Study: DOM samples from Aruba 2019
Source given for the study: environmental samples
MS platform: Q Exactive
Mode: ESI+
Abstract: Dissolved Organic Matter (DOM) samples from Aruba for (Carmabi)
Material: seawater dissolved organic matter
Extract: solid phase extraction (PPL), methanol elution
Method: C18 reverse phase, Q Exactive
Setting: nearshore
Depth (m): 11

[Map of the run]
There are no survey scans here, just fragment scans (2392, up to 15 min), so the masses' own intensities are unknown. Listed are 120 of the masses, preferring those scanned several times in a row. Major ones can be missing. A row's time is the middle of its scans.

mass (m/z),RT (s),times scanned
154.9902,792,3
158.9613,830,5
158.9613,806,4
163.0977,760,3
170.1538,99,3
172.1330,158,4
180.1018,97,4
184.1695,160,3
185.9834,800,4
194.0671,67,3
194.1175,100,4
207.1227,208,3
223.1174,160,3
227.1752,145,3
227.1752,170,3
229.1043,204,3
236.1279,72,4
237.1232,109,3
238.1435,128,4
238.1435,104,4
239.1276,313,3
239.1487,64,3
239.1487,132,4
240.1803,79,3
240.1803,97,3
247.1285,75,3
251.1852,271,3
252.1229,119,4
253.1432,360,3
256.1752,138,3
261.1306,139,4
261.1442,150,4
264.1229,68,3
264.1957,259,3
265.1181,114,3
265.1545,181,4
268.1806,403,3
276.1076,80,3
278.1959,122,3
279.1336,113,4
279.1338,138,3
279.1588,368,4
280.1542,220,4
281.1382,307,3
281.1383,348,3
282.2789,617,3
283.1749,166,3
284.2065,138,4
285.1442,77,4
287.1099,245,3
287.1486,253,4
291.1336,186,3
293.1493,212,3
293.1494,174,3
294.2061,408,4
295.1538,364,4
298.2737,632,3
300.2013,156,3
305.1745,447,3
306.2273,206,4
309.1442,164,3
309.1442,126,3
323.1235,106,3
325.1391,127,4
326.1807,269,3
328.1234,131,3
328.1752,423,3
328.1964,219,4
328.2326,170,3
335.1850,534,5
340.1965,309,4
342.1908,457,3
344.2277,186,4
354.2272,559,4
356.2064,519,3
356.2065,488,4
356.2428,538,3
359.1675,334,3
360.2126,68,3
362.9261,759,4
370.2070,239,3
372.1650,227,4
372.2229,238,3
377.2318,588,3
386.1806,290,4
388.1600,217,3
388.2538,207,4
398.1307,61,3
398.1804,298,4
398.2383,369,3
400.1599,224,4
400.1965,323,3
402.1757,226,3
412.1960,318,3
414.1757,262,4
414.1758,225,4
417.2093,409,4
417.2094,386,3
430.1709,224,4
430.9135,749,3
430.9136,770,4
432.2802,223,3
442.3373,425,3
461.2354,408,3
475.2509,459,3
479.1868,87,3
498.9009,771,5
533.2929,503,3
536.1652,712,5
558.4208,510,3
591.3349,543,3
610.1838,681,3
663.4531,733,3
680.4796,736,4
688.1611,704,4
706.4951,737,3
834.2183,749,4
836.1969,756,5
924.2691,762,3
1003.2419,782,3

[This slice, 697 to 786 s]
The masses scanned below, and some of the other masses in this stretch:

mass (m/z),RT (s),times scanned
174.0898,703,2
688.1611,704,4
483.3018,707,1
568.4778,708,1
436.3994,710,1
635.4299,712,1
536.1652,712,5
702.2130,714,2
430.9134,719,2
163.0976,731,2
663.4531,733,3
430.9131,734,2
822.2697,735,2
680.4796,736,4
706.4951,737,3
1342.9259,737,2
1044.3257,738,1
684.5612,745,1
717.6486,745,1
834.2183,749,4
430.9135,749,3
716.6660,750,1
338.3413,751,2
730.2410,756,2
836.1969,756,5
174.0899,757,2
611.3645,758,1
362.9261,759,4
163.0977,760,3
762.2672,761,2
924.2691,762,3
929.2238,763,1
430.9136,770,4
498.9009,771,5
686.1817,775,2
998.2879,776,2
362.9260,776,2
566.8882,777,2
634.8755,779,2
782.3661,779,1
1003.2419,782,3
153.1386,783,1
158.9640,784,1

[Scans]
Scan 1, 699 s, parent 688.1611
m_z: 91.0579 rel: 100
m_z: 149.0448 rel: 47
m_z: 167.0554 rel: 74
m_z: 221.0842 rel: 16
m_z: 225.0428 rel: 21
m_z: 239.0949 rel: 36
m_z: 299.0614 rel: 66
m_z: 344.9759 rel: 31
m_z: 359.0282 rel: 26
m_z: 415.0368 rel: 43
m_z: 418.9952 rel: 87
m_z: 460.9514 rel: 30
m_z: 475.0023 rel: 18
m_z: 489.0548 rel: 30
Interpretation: Likely siloxane background ion.

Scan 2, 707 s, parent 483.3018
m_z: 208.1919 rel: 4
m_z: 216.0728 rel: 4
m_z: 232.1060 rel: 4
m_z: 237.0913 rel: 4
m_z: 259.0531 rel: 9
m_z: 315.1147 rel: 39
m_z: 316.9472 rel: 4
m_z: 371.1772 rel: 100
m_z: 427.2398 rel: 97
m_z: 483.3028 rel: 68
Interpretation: Ion C30H44O3P+, likely [M+H]+ of C30H43O3P; structure open. Class: Benzene and substituted derivatives.
Candidates for C30H43O3P [M+H]+, with the chance of each:
- CC(C)(C)c1cc2c(c(C(C)(C)C)c1)OP(C=O)Oc1c(cc(C(C)(C)C)cc1C(C)(C)C)C2, p=21%
- not listed, p=79%
Fragment ions:
- m/z 259.0531 C14H12O3P+
- m/z 315.1147 C18H20O3P+
- m/z 371.1772 C22H28O3P+
- m/z 427.2398 C26H36O3P+ loss of C4H8
- m/z 483.3028 C30H44O3P+ (precursor)

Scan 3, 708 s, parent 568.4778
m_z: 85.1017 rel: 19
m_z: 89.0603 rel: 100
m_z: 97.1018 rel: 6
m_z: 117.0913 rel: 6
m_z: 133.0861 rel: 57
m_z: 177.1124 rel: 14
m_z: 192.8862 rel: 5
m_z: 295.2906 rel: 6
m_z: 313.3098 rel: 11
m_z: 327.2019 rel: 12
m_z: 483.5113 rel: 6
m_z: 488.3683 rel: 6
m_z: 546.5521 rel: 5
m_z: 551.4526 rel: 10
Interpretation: Tentatively CCCCCCCCCCCCCCCCOCCOCCOCCOCCOCCOCCOCCO or a related isomer (C30H62O8, [M+NH4]+).
Fragment ions:
- m/z 85.1017 C6H13+
- m/z 97.1018 C7H13+
- m/z 117.0913 C6H13O2+
- m/z 327.2019 C14H31O8+
- m/z 551.4526 C30H63O8+ loss of NH3

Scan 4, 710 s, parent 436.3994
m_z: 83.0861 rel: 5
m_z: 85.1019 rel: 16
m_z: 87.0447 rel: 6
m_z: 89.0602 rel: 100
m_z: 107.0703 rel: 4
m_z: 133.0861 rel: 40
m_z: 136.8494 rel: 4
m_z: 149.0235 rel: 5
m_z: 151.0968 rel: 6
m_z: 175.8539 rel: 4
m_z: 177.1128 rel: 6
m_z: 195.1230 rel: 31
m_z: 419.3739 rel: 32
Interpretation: Likely 2-[2-[2-(2-hexadecoxyethoxy)ethoxy]ethoxy]ethanol, CCCCCCCCCCCCCCCCOCCOCCOCCOCCO or a close isomer (C24H50O5, [M+NH4]+).
Fragment ions:
- m/z 83.0861 C6H11+
- m/z 85.1019 C6H13+
- m/z 87.0447 C4H7O2+
- m/z 107.0703 C4H11O3+
- m/z 151.0968 C6H15O4+
- m/z 195.1230 C8H19O5+
- m/z 419.3739 C24H51O5+ loss of NH3

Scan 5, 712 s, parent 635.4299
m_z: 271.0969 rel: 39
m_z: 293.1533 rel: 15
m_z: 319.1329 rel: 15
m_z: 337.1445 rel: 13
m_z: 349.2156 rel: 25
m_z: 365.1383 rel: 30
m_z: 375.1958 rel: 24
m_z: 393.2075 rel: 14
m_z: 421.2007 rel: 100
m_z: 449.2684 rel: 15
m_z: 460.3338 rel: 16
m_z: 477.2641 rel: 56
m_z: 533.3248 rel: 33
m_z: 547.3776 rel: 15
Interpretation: Ion C40H59O6+, likely [M+H]+ of C40H58O6; structure open.
Fragment ions:
- m/z 271.0969 C16H15O4+
- m/z 293.1533 C20H21O2+
- m/z 319.1329 C21H19O3+
- m/z 337.1445 C21H21O4+
- m/z 365.1383 C22H21O5+
- m/z 375.1958 C25H27O3+
- m/z 393.2075 C25H29O4+
- m/z 421.2007 C26H29O5+
- m/z 449.2684 C29H37O4+
- m/z 460.3338 C32H44O2+•
- m/z 477.2641 C30H37O5+
- m/z 547.3776 C36H51O4+ loss of C4H8O2

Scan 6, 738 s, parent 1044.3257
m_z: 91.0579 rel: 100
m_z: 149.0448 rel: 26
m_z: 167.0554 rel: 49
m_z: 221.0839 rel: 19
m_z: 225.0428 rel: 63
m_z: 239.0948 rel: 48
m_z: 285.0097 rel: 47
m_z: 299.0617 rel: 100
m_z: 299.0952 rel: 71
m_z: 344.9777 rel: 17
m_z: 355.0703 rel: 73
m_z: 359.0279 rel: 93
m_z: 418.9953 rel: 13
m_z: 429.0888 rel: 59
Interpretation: Likely siloxane background ion.

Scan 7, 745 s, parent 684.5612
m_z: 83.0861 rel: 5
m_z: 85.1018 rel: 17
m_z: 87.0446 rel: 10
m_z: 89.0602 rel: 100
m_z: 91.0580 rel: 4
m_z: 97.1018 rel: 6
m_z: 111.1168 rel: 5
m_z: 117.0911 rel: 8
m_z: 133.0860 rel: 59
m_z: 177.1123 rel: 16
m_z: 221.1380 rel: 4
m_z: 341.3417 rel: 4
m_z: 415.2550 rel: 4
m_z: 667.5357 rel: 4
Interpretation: Tentatively CCCCCCCCCCCCCCCCCCOCCOCCOCCOCCOCCOCCOCCOCCOCCO or a related isomer (C36H74O10, [M+NH4]+).
Fragment ions:
- m/z 83.0861 C6H11+
- m/z 85.1018 C6H13+
- m/z 87.0446 C4H7O2+
- m/z 97.1018 C7H13+
- m/z 111.1168 C8H15+
- m/z 117.0911 C6H13O2+
- m/z 415.2550 C18H39O10+
- m/z 667.5357 C36H75O10+ loss of NH3

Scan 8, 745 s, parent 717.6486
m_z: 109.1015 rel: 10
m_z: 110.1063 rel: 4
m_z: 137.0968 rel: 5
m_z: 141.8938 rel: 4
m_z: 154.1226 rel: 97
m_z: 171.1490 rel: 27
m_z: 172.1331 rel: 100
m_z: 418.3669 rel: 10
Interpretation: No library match. Candidate ion formulas, none certain: C45H85N2O4+ 0.28. By mass alone: 172.1331 C9H18NO2+, 171.1490 C9H19N2O+, 154.1226 C9H16NO+, 109.1015 C8H13+.

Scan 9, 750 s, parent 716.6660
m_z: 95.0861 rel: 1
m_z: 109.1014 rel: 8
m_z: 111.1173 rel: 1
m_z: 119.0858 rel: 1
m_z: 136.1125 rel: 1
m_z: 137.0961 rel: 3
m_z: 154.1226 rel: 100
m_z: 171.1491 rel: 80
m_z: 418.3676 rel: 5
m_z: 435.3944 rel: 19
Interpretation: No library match. Candidate ion formulas, none certain: C45H86N3O3+ 0.37. By mass alone: 171.1491 C9H19N2O+, 154.1226 C9H16NO+, 109.1014 C8H13+.

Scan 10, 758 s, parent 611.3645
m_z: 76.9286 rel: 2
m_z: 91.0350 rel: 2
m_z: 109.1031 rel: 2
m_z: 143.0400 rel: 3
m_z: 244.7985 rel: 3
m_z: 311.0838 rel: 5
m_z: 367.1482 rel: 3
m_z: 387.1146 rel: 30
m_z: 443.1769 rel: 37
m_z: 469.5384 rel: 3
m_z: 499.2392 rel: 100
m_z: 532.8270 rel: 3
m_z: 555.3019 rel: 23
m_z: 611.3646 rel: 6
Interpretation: Tentative composition C40H52O3P+. Class: Benzene and substituted derivatives.
Candidates for C40H51O3P [M+H]+, with the chance of each:
- CC(C)(C)c1ccc(OP(Oc2ccc(-c3ccccc3)cc2)Oc2ccc(C(C)(C)C)cc2C(C)(C)C)c(C(C)(C)C)c1 (in silico), p=10%
- not listed, p=90%
Fragment ions:
- m/z 311.0838 C18H16O3P+
- m/z 387.1146 C24H20O3P+
- m/z 443.1769 C28H28O3P+
- m/z 499.2392 C32H36O3P+
- m/z 555.3019 C36H44O3P+ loss of C4H8
- m/z 611.3646 C40H52O3P+ (precursor)

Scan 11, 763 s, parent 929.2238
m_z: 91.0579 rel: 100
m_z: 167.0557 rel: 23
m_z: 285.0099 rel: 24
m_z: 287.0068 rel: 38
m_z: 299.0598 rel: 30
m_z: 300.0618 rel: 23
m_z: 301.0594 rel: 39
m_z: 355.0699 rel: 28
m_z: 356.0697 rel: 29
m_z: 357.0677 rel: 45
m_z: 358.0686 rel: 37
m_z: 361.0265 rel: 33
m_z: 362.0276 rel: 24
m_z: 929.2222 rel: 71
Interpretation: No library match. Formula: undetermined.

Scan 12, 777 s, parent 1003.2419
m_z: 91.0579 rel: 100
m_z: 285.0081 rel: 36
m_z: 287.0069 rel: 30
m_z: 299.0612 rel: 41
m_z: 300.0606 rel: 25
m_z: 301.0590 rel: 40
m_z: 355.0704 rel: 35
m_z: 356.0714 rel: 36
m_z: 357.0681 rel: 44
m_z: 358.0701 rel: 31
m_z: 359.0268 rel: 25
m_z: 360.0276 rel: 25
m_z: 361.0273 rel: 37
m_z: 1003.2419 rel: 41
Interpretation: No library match. Formula: undetermined.

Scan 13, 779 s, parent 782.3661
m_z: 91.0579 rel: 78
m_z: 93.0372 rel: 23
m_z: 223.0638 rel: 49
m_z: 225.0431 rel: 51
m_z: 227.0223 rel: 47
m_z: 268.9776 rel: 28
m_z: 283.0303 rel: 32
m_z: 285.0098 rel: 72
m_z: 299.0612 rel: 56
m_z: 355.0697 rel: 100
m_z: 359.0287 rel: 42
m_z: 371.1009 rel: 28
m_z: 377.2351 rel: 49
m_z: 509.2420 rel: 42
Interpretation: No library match. Formula: undetermined.

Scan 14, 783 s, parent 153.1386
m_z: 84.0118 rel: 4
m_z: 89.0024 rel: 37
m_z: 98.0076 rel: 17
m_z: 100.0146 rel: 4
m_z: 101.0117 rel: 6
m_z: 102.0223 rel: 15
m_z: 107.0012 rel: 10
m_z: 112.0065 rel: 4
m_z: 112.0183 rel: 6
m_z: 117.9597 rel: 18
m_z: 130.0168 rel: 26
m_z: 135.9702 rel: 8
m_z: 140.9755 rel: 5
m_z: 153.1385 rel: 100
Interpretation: Tentative composition C9H17N2+. The call may need more than this one scan.

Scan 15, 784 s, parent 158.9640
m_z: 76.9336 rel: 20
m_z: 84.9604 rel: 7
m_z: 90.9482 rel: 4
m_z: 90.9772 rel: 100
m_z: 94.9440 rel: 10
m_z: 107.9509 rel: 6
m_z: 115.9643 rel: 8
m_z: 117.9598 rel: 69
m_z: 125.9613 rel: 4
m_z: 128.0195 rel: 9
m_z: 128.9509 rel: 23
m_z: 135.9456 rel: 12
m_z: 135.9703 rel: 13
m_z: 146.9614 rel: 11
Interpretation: Likely salt cluster ion.

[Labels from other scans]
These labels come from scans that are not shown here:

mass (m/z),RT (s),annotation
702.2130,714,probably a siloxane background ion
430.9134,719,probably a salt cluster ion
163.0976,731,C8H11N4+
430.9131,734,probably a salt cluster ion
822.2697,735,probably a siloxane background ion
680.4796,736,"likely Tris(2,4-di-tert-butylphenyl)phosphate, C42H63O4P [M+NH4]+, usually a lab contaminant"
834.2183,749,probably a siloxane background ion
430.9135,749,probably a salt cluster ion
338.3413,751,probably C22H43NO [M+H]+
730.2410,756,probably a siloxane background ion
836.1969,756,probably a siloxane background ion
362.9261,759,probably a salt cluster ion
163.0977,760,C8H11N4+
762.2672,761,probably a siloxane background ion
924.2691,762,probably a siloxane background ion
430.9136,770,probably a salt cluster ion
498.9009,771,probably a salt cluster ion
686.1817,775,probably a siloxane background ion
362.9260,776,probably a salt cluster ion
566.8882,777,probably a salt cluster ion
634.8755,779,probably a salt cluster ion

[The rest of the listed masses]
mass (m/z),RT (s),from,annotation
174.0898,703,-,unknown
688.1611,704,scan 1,probably a siloxane background ion
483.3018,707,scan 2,probably C30H43O3P [M+H]+
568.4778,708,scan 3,"tentatively CCCCCCCCCCCCCCCCOCCOCCOCCOCCOCCOCCOCCO or an isomer, C30H62O8 [M+NH4]+, usually a lab contaminant"
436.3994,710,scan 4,"likely 2-[2-[2-(2-hexadecoxyethoxy)ethoxy]ethoxy]ethanol or an isomer, C24H50O5 [M+NH4]+, usually a lab contaminant"
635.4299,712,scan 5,probably C40H58O6 [M+H]+
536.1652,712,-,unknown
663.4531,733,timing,"probably [M+H]+ of the molecule that gives 680.4796 (likely Tris(2,4-di-tert-butylphenyl)phosphate), usually a lab contaminant"
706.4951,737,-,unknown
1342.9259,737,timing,"probably [2M+NH4]+ of the molecule that gives 680.4796 (likely Tris(2,4-di-tert-butylphenyl)phosphate), usually a lab contaminant"
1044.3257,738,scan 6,probably a siloxane background ion
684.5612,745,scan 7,"tentatively CCCCCCCCCCCCCCCCCCOCCOCCOCCOCCOCCOCCOCCOCCOCCO or an isomer, C36H74O10 [M+NH4]+, usually a lab contaminant"
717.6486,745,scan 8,unknown
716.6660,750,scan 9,unknown
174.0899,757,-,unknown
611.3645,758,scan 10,tentatively C40H52O3P+
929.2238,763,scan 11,unknown
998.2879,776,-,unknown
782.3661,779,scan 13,unknown
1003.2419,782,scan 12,unknown
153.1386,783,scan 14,tentatively C9H17N2+
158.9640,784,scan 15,probably a salt cluster ion

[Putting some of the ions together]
- At 736 s, 3 masses probably come from one molecule, likely Tris(2,4-di-tert-butylphenyl)phosphate (C42H63O4P), usually a lab contaminant: 680.4796 [M+NH4]+, 663.4531 [M+H]+ and 1342.9259 [2M+NH4]+.